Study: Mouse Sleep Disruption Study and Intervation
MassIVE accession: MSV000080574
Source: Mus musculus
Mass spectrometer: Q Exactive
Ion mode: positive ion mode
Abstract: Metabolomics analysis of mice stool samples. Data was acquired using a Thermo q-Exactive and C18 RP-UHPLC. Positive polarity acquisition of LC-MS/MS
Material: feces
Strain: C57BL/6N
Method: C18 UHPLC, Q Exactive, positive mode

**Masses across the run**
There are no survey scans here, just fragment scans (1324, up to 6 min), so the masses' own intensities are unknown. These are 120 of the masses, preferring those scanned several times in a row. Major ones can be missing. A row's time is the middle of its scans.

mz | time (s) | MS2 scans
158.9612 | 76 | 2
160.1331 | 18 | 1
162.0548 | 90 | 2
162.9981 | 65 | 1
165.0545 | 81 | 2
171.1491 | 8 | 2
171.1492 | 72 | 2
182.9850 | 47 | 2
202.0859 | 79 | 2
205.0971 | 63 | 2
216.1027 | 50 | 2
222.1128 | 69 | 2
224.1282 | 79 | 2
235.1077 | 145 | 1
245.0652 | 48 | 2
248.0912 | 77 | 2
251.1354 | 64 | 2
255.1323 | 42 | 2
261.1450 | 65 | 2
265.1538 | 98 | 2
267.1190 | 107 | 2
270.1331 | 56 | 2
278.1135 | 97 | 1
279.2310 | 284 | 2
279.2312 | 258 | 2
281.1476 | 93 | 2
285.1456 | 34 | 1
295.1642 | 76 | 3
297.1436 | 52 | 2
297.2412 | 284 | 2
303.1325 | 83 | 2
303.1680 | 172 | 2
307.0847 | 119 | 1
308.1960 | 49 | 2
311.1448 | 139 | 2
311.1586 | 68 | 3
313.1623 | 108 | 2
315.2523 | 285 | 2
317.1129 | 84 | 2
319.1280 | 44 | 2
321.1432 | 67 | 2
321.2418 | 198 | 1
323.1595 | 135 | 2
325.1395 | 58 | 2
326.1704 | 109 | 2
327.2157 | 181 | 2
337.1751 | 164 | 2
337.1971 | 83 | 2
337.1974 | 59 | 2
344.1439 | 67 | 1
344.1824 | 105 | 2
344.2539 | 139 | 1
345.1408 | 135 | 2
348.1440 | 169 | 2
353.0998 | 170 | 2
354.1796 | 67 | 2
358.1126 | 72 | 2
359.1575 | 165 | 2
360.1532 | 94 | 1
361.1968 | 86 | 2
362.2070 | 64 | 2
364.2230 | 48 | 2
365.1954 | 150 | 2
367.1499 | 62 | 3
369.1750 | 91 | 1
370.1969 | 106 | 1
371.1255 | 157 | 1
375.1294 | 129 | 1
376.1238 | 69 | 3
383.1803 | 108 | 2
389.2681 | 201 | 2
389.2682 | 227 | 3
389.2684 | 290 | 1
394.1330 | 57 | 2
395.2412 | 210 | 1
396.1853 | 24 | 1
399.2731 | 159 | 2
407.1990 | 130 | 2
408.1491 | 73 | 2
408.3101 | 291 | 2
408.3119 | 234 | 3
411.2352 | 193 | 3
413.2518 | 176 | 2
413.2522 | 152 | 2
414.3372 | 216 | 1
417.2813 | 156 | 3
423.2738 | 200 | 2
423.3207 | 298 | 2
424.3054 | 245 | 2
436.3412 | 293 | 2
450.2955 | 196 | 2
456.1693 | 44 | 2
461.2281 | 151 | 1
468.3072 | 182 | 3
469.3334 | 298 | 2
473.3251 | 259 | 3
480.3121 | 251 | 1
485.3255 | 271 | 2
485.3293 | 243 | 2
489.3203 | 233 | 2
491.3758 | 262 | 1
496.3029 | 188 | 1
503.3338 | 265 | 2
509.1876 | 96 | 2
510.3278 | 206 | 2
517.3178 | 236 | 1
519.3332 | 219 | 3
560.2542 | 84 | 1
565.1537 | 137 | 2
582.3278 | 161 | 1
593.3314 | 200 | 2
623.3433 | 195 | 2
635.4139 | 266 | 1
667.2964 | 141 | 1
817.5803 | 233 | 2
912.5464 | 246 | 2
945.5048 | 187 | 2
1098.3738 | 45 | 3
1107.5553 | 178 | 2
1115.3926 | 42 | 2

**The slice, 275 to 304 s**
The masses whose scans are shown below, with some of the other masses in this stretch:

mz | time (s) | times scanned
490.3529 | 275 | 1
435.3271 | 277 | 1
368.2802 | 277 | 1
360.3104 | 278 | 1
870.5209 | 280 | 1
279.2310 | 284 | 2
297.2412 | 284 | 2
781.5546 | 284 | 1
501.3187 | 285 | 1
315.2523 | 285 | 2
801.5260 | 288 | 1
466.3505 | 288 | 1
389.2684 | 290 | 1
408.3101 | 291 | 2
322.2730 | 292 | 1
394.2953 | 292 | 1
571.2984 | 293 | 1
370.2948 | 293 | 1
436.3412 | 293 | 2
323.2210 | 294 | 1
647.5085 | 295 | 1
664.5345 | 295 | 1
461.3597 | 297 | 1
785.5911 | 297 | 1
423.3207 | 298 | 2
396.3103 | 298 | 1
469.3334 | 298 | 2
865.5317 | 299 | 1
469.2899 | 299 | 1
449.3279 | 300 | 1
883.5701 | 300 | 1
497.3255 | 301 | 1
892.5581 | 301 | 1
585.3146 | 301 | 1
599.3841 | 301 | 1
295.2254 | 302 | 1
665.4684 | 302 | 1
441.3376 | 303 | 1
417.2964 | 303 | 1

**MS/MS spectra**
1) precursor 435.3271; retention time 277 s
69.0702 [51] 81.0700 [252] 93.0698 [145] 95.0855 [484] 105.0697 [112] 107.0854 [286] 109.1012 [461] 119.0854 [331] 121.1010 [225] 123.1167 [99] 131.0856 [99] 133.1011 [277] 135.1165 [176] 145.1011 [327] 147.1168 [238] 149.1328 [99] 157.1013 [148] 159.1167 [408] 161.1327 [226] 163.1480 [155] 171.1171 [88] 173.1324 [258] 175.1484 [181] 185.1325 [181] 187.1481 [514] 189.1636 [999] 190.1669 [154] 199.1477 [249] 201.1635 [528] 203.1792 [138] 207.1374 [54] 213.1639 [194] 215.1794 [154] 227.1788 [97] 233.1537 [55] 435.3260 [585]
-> The ion is C30H43O2+.
Fragment ions:
  435.3260 precursor
  233.1537 C15H21O2+
  227.1788 C17H23+
  215.1794 C16H23+
  213.1639 C16H21+
  207.1374 C13H19O2+
  203.1792 C15H23+
  201.1635 C15H21+
  199.1477 C15H19+
  189.1636 C14H21+
  187.1481 C14H19+
  185.1325 C14H17+
  175.1484 C13H19+
  173.1324 C13H17+
  171.1171 C13H15+
  163.1480 C12H19+
  161.1327 C12H17+
  159.1167 C12H15+
  157.1013 C12H13+
  149.1328 C11H17+
  147.1168 C11H15+
  145.1011 C11H13+
  135.1165 C10H15+
  133.1011 C10H13+
  131.0856 C10H11+
  123.1167 C9H15+
  121.1010 C9H13+
  119.0854 C9H11+
  109.1012 C8H13+
  107.0854 C8H11+
  105.0697 C8H9+
  95.0855 C7H11+
  93.0698 C7H9+
  81.0700 C6H9+
  69.0702 C5H9+

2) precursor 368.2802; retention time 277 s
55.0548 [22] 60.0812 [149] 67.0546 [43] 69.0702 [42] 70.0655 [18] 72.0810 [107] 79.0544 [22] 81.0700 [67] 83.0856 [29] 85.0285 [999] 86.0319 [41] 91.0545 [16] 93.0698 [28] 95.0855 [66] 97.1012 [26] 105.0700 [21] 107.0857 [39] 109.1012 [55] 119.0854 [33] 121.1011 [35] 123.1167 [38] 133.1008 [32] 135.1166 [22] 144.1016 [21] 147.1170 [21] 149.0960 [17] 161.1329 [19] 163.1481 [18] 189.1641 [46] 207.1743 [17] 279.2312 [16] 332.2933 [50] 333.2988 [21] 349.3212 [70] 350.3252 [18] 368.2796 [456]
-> The ion is C21H38NO4+.
Fragment ions:
  368.2796 precursor
  189.1641 C14H21+ (C7H17NO4 lost)
  109.1012 C8H13+
  95.0855 C7H11+
  85.0285 C4H5O2+
  81.0700 C6H9+
  72.0810 C4H10N+
  69.0702 C5H9+
  67.0546 C5H7+
  60.0812 C3H10N+

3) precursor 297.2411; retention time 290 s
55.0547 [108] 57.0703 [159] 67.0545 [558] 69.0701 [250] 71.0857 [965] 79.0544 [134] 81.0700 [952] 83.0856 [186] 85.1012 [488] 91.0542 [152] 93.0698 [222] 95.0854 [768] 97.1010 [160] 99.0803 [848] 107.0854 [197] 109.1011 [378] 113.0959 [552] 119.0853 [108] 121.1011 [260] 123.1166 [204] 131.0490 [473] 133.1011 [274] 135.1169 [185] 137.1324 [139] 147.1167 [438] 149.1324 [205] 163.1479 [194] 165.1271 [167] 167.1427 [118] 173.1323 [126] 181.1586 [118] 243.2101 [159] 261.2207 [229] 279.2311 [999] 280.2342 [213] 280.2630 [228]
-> The ion is C18H33O3+.
Fragment ions:
  279.2311 C18H31O2+ (H2O lost)
  261.2207 C18H29O+ (2 H2O lost)
  243.2101 C18H27+ (3 H2O lost)
  181.1586 C12H21O+ (C6H12O2 lost)
  167.1427 C11H19O+ (C7H14O2 lost)
  165.1271 C11H17O+ (C7H16O2 lost)
  163.1479 C12H19+ (C6H14O3 lost)
  149.1324 C11H17+ (C7H16O3 lost)
  147.1167 C11H15+
  137.1324 C10H17+ (C8H16O3 lost)
  135.1169 C10H15+ (C8H18O3 lost)
  133.1011 C10H13+
  123.1166 C9H15+ (C9H18O3 lost)
  121.1011 C9H13+ (C9H20O3 lost)
  119.0853 C9H11+
  113.0959 C7H13O+ (C11H20O2 lost)
  109.1011 C8H13+ (C10H20O3 lost)
  107.0854 C8H11+ (C10H22O3 lost)
  99.0803 C6H11O+ (C12H22O2 lost)
  97.1010 C7H13+
  95.0854 C7H11+
  93.0698 C7H9+
  91.0542 C7H7+
  85.1012 C6H13+
  83.0856 C6H11+
  81.0700 C6H9+
  79.0544 C6H7+
  71.0857 C5H11+
  69.0701 C5H9+
  67.0545 C5H7+
  57.0703 C4H9+
  55.0547 C4H7+

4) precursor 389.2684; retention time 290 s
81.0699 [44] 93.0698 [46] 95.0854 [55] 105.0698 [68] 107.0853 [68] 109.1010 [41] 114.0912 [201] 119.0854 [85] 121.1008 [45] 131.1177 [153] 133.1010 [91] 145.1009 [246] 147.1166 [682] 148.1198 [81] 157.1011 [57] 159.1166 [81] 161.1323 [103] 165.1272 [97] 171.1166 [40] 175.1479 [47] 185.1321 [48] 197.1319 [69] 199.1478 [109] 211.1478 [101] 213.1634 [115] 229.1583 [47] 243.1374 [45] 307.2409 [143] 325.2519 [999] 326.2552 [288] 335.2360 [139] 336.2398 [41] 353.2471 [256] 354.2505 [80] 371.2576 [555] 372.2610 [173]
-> The ion is C24H37O4+.
Fragment ions:
  371.2576 C24H35O3+ (H2O lost)
  353.2471 C24H33O2+ (2 H2O lost)
  335.2360 C24H31O+ (3 H2O lost)
  325.2519 C23H33O+ (CH2O2 + H2O lost)
  307.2409 C23H31+
  243.1374 C16H19O2+ (C8H18O2 lost)
  229.1583 C16H21O+ (C8H16O3 lost)
  213.1634 C16H21+ (C8H16O4 lost)
  211.1478 C16H19+ (C8H18O4 lost)
  199.1478 C15H19+ (C9H18O4 lost)
  197.1319 C15H17+ (C9H20O4 lost)
  185.1321 C14H17+
  175.1479 C13H19+
  171.1166 C13H15+
  165.1272 C11H17O+
  161.1323 C12H17+
  159.1166 C12H15+
  157.1011 C12H13+
  147.1166 C11H15+
  145.1009 C11H13+
  133.1010 C10H13+
  121.1008 C9H13+
  119.0854 C9H11+
  109.1010 C8H13+
  107.0853 C8H11+
  105.0698 C8H9+
  95.0854 C7H11+
  93.0698 C7H9+
  81.0699 C6H9+

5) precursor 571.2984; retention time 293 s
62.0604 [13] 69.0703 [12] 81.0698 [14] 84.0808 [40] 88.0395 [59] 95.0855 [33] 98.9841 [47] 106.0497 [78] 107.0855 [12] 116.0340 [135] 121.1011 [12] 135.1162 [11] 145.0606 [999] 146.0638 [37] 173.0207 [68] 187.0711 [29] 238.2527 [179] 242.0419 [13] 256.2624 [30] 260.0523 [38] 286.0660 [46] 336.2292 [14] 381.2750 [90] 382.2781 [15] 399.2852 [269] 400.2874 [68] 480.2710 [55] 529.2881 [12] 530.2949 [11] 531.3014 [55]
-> Best ion formula, uncertain: C24H48N2O11P+.
Fragment ions:
  480.2710 C22H43NO8P+ (C2H5NO3 lost)
  238.2527 C16H32N+
  173.0207 C3H10O6P+
  145.0606 C5H9N2O3+
  116.0340 C4H6NO3+
  106.0497 C3H8NO3+
  98.9841 H4O4P+
  88.0395 C3H6NO2+
  84.0808 C5H10N+

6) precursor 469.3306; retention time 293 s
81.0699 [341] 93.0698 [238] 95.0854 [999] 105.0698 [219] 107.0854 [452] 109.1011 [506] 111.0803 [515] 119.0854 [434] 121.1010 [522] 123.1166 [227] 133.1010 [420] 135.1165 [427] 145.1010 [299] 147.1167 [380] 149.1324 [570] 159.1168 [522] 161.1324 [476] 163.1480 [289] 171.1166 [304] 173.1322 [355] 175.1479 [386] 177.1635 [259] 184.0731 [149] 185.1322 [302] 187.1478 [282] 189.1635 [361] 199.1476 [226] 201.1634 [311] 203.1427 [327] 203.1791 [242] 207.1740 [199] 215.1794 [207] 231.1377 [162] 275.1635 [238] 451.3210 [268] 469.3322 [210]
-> The ion is C30H45O4+.
Fragment ions:
  469.3322 precursor
  451.3210 C30H43O3+ (H2O lost)
  275.1635 C17H23O3+ (C13H22O lost)
  231.1377 C15H19O2+
  215.1794 C16H23+
  207.1740 C14H23O+
  203.1791 C15H23+
  203.1427 C14H19O+
  201.1634 C15H21+
  199.1476 C15H19+
  189.1635 C14H21+
  187.1478 C14H19+
  185.1322 C14H17+
  177.1635 C13H21+
  175.1479 C13H19+
  173.1322 C13H17+
  171.1166 C13H15+
  163.1480 C12H19+
  161.1324 C12H17+
  159.1168 C12H15+
  149.1324 C11H17+
  147.1167 C11H15+
  145.1010 C11H13+
  135.1165 C10H15+
  133.1010 C10H13+
  123.1166 C9H15+
  121.1010 C9H13+
  119.0854 C9H11+
  111.0803 C7H11O+
  109.1011 C8H13+
  107.0854 C8H11+
  105.0698 C8H9+
  95.0854 C7H11+
  93.0698 C7H9+
  81.0699 C6H9+

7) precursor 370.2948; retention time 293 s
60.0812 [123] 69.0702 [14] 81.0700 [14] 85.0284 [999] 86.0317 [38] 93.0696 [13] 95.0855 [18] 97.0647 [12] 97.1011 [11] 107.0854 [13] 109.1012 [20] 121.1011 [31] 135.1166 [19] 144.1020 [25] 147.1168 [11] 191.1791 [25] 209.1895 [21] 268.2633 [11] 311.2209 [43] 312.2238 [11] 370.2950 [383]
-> Level 3: CAR 14:1 | C21H39NO4 | [M+H]+.
Fragment ions:
  370.2950 precursor
  311.2209 C18H31O4+ (C3H9N lost)
  85.0284 C4H5O2+
  60.0812 C3H10N+

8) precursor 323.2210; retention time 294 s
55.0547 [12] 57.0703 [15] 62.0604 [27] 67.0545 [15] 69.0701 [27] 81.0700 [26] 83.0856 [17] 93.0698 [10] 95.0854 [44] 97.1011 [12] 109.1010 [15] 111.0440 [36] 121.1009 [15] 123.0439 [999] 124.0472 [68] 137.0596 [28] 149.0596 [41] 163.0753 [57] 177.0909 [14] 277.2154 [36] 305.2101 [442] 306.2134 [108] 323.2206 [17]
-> Likely formula C19H30O4 ([M+H]+, ion C19H31O4+).
Structure candidates for C19H30O4 [M+H]+, most likely first:
  O=C(O)CCCCCCCCCCCCc1cc(O)cc(O)c1 (in silico) (0.17)
  not listed (0.83)
Fragment ions:
  323.2206 precursor
  305.2101 C19H29O3+ (H2O lost)
  163.0753 C10H11O2+ (C9H20O2 lost)
  149.0596 C9H9O2+ (C10H22O2 lost)
  123.0439 C7H7O2+
  95.0854 C7H11+

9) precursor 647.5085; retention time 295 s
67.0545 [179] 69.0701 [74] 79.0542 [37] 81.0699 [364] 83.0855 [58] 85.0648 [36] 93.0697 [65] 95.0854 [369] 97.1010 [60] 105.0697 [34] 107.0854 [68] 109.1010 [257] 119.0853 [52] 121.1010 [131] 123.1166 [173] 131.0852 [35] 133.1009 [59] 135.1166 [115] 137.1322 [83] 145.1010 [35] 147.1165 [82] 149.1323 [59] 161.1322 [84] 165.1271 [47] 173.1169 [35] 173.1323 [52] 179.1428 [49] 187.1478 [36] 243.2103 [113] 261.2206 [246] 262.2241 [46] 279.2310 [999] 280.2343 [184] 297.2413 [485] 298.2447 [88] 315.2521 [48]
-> The ion is C36H71O9+. This ion alone may not settle the call.
Fragment ions:
  315.2521 C18H35O4+
  297.2413 C18H33O3+
  279.2310 C18H31O2+
  261.2206 C18H29O+
  243.2103 C18H27+
  179.1428 C12H19O+
  173.1323 C13H17+
  165.1271 C11H17O+
  161.1322 C12H17+
  149.1323 C11H17+
  147.1165 C11H15+
  137.1322 C10H17+
  135.1166 C10H15+
  133.1009 C10H13+
  123.1166 C9H15+
  121.1010 C9H13+
  119.0853 C9H11+
  109.1010 C8H13+
  107.0854 C8H11+
  97.1010 C7H13+
  95.0854 C7H11+
  93.0697 C7H9+
  83.0855 C6H11+
  81.0699 C6H9+
  69.0701 C5H9+
  67.0545 C5H7+

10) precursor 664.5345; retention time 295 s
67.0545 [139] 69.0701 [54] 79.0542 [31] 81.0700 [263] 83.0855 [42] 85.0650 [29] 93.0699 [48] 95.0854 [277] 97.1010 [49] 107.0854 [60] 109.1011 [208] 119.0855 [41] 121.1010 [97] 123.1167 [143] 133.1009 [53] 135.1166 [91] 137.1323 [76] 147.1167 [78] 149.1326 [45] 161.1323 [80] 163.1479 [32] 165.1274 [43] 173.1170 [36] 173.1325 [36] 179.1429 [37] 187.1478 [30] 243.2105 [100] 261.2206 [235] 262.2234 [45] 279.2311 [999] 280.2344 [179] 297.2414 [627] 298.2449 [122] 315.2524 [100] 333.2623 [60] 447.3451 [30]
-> Likely formula C36H70O9 ([M+NH4]+, ion C36H74NO9+). Class: Fatty Acyls.
Fragment ions:
  333.2623 C18H37O5+
  315.2524 C18H35O4+
  297.2414 C18H33O3+
  279.2311 C18H31O2+
  261.2206 C18H29O+
  243.2105 C18H27+
  165.1274 C11H17O+
  161.1323 C12H17+
  149.1326 C11H17+
  147.1167 C11H15+
  137.1323 C10H17+
  135.1166 C10H15+
  133.1009 C10H13+
  123.1167 C9H15+
  121.1010 C9H13+
  119.0855 C9H11+
  109.1011 C8H13+
  107.0854 C8H11+
  97.1010 C7H13+
  95.0854 C7H11+
  93.0699 C7H9+
  83.0855 C6H11+
  81.0700 C6H9+
  69.0701 C5H9+
  67.0545 C5H7+

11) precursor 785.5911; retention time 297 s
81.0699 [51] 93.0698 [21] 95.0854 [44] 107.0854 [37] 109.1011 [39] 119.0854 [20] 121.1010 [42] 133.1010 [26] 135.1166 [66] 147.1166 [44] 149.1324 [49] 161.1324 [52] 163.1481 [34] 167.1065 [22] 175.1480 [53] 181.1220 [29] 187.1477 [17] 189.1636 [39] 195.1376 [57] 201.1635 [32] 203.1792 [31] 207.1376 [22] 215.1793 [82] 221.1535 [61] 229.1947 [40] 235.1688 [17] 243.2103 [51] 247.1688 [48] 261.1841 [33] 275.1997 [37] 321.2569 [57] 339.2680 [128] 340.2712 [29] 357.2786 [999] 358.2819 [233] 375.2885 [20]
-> The ion is C48H81O8+. Class: Steroids and steroid derivatives.
Fragment ions:
  357.2786 C24H37O2+
  339.2680 C24H35O+
  321.2569 C24H33+
  247.1688 C16H23O2+
  243.2103 C18H27+
  221.1535 C14H21O2+
  215.1793 C16H23+
  195.1376 C12H19O2+
  175.1480 C13H19+
  161.1324 C12H17+
  149.1324 C11H17+
  147.1166 C11H15+
  135.1166 C10H15+
  121.1010 C9H13+
  95.0854 C7H11+
  81.0699 C6H9+

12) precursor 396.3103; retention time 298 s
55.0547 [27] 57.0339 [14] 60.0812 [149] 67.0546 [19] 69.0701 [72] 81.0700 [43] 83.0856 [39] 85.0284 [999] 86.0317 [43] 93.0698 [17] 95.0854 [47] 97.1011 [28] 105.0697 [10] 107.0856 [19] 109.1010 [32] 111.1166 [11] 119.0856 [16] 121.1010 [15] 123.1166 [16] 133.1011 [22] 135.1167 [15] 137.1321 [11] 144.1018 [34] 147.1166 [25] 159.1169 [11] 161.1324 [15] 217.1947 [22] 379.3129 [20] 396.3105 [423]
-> The ion is C23H42NO4+. Class: Fatty Acyls.
Fragment ions:
  396.3105 precursor
  95.0854 C7H11+
  85.0284 C4H5O2+
  81.0700 C6H9+
  69.0701 C5H9+
  60.0812 C3H10N+

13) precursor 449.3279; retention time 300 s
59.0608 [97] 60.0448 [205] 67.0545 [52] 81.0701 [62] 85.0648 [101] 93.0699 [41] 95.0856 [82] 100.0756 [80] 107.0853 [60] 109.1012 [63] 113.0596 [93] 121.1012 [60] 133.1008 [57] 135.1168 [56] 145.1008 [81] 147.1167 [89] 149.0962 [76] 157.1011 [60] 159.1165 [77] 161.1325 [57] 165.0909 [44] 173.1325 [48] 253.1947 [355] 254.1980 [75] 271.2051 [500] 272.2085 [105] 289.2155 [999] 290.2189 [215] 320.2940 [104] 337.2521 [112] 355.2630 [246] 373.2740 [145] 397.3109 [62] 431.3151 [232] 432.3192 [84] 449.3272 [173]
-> Likely formula C27H44O5 ([M+H]+, ion C27H45O5+).
Fragment ions:
  449.3272 precursor
  431.3151 C27H43O4+ (H2O lost)
  373.2740 C24H37O3+ (C3H8O2 lost)
  355.2630 C24H35O2+
  337.2521 C24H33O+
  289.2155 C19H29O2+ (C8H16O3 lost)
  271.2051 C19H27O+ (C8H18O4 lost)
  173.1325 C13H17+
  165.0909 C10H13O2+
  161.1325 C12H17+
  159.1165 C12H15+
  157.1011 C12H13+
  149.0962 C10H13O+
  147.1167 C11H15+
  145.1008 C11H13+
  135.1168 C10H15+
  133.1008 C10H13+
  121.1012 C9H13+
  113.0596 C6H9O2+
  109.1012 C8H13+
  107.0853 C8H11+
  95.0856 C7H11+
  93.0699 C7H9+
  85.0648 C5H9O+
  81.0701 C6H9+
  67.0545 C5H7+

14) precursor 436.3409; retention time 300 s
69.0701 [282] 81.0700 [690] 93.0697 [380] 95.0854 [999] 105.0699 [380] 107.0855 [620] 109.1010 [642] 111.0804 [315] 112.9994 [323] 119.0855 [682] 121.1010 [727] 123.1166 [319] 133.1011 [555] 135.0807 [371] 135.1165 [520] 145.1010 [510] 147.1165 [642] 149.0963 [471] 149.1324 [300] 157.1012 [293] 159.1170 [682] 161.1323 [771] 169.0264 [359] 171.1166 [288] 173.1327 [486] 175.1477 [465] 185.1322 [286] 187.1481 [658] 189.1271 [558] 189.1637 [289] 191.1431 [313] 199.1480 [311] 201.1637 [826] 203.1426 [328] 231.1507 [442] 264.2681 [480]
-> The ion is C26H46NO4+.
Fragment ions:
  264.2681 C18H34N+ (C8H12O4 lost)
  203.1426 C14H19O+
  201.1637 C15H21+
  199.1480 C15H19+
  191.1431 C13H19O+
  189.1637 C14H21+
  189.1271 C13H17O+
  187.1481 C14H19+
  185.1322 C14H17+
  175.1477 C13H19+
  173.1327 C13H17+
  171.1166 C13H15+
  161.1323 C12H17+
  159.1170 C12H15+
  157.1012 C12H13+
  149.1324 C11H17+
  149.0963 C10H13O+
  147.1165 C11H15+
  145.1010 C11H13+
  135.1165 C10H15+
  135.0807 C9H11O+
  133.1011 C10H13+
  123.1166 C9H15+
  121.1010 C9H13+
  119.0855 C9H11+
  111.0804 C7H11O+
  109.1010 C8H13+
  107.0855 C8H11+
  105.0699 C8H9+
  95.0854 C7H11+
  93.0697 C7H9+
  81.0700 C6H9+
  69.0701 C5H9+

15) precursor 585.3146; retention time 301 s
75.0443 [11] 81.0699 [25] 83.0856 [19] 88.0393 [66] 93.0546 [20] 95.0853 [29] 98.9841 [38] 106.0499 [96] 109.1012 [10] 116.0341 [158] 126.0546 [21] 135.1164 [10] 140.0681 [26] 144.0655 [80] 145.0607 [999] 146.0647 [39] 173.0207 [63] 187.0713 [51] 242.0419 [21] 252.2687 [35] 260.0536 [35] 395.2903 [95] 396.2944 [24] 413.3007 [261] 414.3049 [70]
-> Likely formula C25H49N2O11P ([M+H]+, ion C25H50N2O11P+). Class: Carboxylic acids and derivatives.
Structure candidates for C25H49N2O11P [M+H]+, most likely first:
  CC(C)CCCCCCCCCCCC(O)CC(=O)NCC(=O)NC(COP(=O)(O)OCC(O)CO)C(=O)O (in silico) (0.15)
  not listed (0.85)
Fragment ions:
  187.0713 C7H11N2O4+
  173.0207 C3H10O6P+
  145.0607 C5H9N2O3+
  144.0655 C6H10NO3+
  116.0341 C4H6NO3+
  106.0499 C3H8NO3+
  88.0393 C3H6NO2+

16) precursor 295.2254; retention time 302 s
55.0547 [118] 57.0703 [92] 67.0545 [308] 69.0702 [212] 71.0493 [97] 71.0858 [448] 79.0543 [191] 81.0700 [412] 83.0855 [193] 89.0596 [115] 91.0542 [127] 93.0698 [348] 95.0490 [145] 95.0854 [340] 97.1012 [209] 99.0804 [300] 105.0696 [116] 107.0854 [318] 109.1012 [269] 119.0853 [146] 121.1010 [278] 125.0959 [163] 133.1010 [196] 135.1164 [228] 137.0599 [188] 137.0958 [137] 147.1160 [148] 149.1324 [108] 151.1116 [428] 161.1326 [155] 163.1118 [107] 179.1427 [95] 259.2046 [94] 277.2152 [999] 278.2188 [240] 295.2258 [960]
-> Likely formula C18H30O3 ([M+H]+, ion C18H31O3+).
Fragment ions:
  295.2258 precursor
  277.2152 C18H29O2+ (H2O lost)
  259.2046 C18H27O+ (2 H2O lost)
  179.1427 C12H19O+ (C6H12O2 lost)
  163.1118 C11H15O+ (C7H16O2 lost)
  161.1326 C12H17+ (C6H14O3 lost)
  151.1116 C10H15O+ (C8H16O2 lost)
  149.1324 C11H17+ (C7H14O3 lost)
  147.1160 C11H15+ (C7H16O3 lost)
  137.0958 C9H13O+ (C9H18O2 lost)
  137.0599 C8H9O2+ (C10H22O lost)
  135.1164 C10H15+ (C8H16O3 lost)
  133.1010 C10H13+ (C8H18O3 lost)
  125.0959 C8H13O+ (C10H18O2 lost)
  121.1010 C9H13+ (C9H18O3 lost)
  119.0853 C9H11+ (C9H20O3 lost)
  109.1012 C8H13+ (C10H18O3 lost)
  107.0854 C8H11+ (C10H20O3 lost)
  105.0696 C8H9+ (C10H22O3 lost)
  99.0804 C6H11O+ (C12H20O2 lost)
  97.1012 C7H13+ (C11H18O3 lost)
  95.0854 C7H11+
  95.0490 C6H7O+
  93.0698 C7H9+
  91.0542 C7H7+
  83.0855 C6H11+
  81.0700 C6H9+
  79.0543 C6H7+
  71.0858 C5H11+
  71.0493 C4H7O+
  69.0702 C5H9+
  67.0545 C5H7+
  57.0703 C4H9+
  55.0547 C4H7+

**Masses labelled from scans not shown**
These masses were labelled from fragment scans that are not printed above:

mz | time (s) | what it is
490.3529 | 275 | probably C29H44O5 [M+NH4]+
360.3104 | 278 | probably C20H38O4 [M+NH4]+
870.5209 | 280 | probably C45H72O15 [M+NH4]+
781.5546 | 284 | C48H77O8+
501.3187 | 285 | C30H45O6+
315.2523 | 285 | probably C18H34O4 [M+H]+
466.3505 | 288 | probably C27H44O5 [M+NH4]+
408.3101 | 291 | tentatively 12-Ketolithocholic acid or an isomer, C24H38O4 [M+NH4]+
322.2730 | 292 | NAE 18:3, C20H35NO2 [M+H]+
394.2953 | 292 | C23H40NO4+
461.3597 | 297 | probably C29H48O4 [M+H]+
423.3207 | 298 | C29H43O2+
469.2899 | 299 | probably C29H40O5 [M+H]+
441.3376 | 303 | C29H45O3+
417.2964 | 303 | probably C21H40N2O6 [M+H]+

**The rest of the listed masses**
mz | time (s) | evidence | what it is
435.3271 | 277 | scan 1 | C30H43O2+
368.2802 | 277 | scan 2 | C21H38NO4+
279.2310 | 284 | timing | probably [M+H-2H2O]+ of the molecule that gives 315.2523 (C18H34O4)
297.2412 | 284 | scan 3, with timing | probably [M+H-H2O]+ of the molecule that gives 315.2523 (C18H34O4)
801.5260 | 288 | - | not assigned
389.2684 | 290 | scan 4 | C24H37O4+
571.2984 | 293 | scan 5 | tentatively C24H48N2O11P+
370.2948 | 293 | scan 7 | CAR 14:1, C21H39NO4 [M+H]+
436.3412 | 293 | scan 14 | C26H46NO4+
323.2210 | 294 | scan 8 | probably C19H30O4 [M+H]+
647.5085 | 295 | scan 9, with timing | probably [M+H]+ of the molecule that gives 664.5345 (C36H70O9)
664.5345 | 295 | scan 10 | probably C36H70O9 [M+NH4]+
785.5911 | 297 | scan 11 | C48H81O8+
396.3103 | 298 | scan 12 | C23H42NO4+
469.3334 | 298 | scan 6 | C30H45O4+
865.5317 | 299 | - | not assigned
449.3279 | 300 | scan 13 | probably C27H44O5 [M+H]+
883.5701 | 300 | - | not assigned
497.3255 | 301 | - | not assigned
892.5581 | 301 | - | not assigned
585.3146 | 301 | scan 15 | probably C25H49N2O11P [M+H]+
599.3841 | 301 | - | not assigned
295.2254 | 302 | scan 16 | probably C18H30O3 [M+H]+
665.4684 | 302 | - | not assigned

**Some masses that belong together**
- At 285 s, 3 masses probably come from one molecule, C18H34O4: 315.2523 [M+H]+, 297.2412 [M+H-H2O]+ and 279.2310 [M+H-2H2O]+.
- At 295 s, 2 masses probably come from one molecule, C36H70O9: 664.5345 [M+NH4]+ and 647.5085 [M+H]+.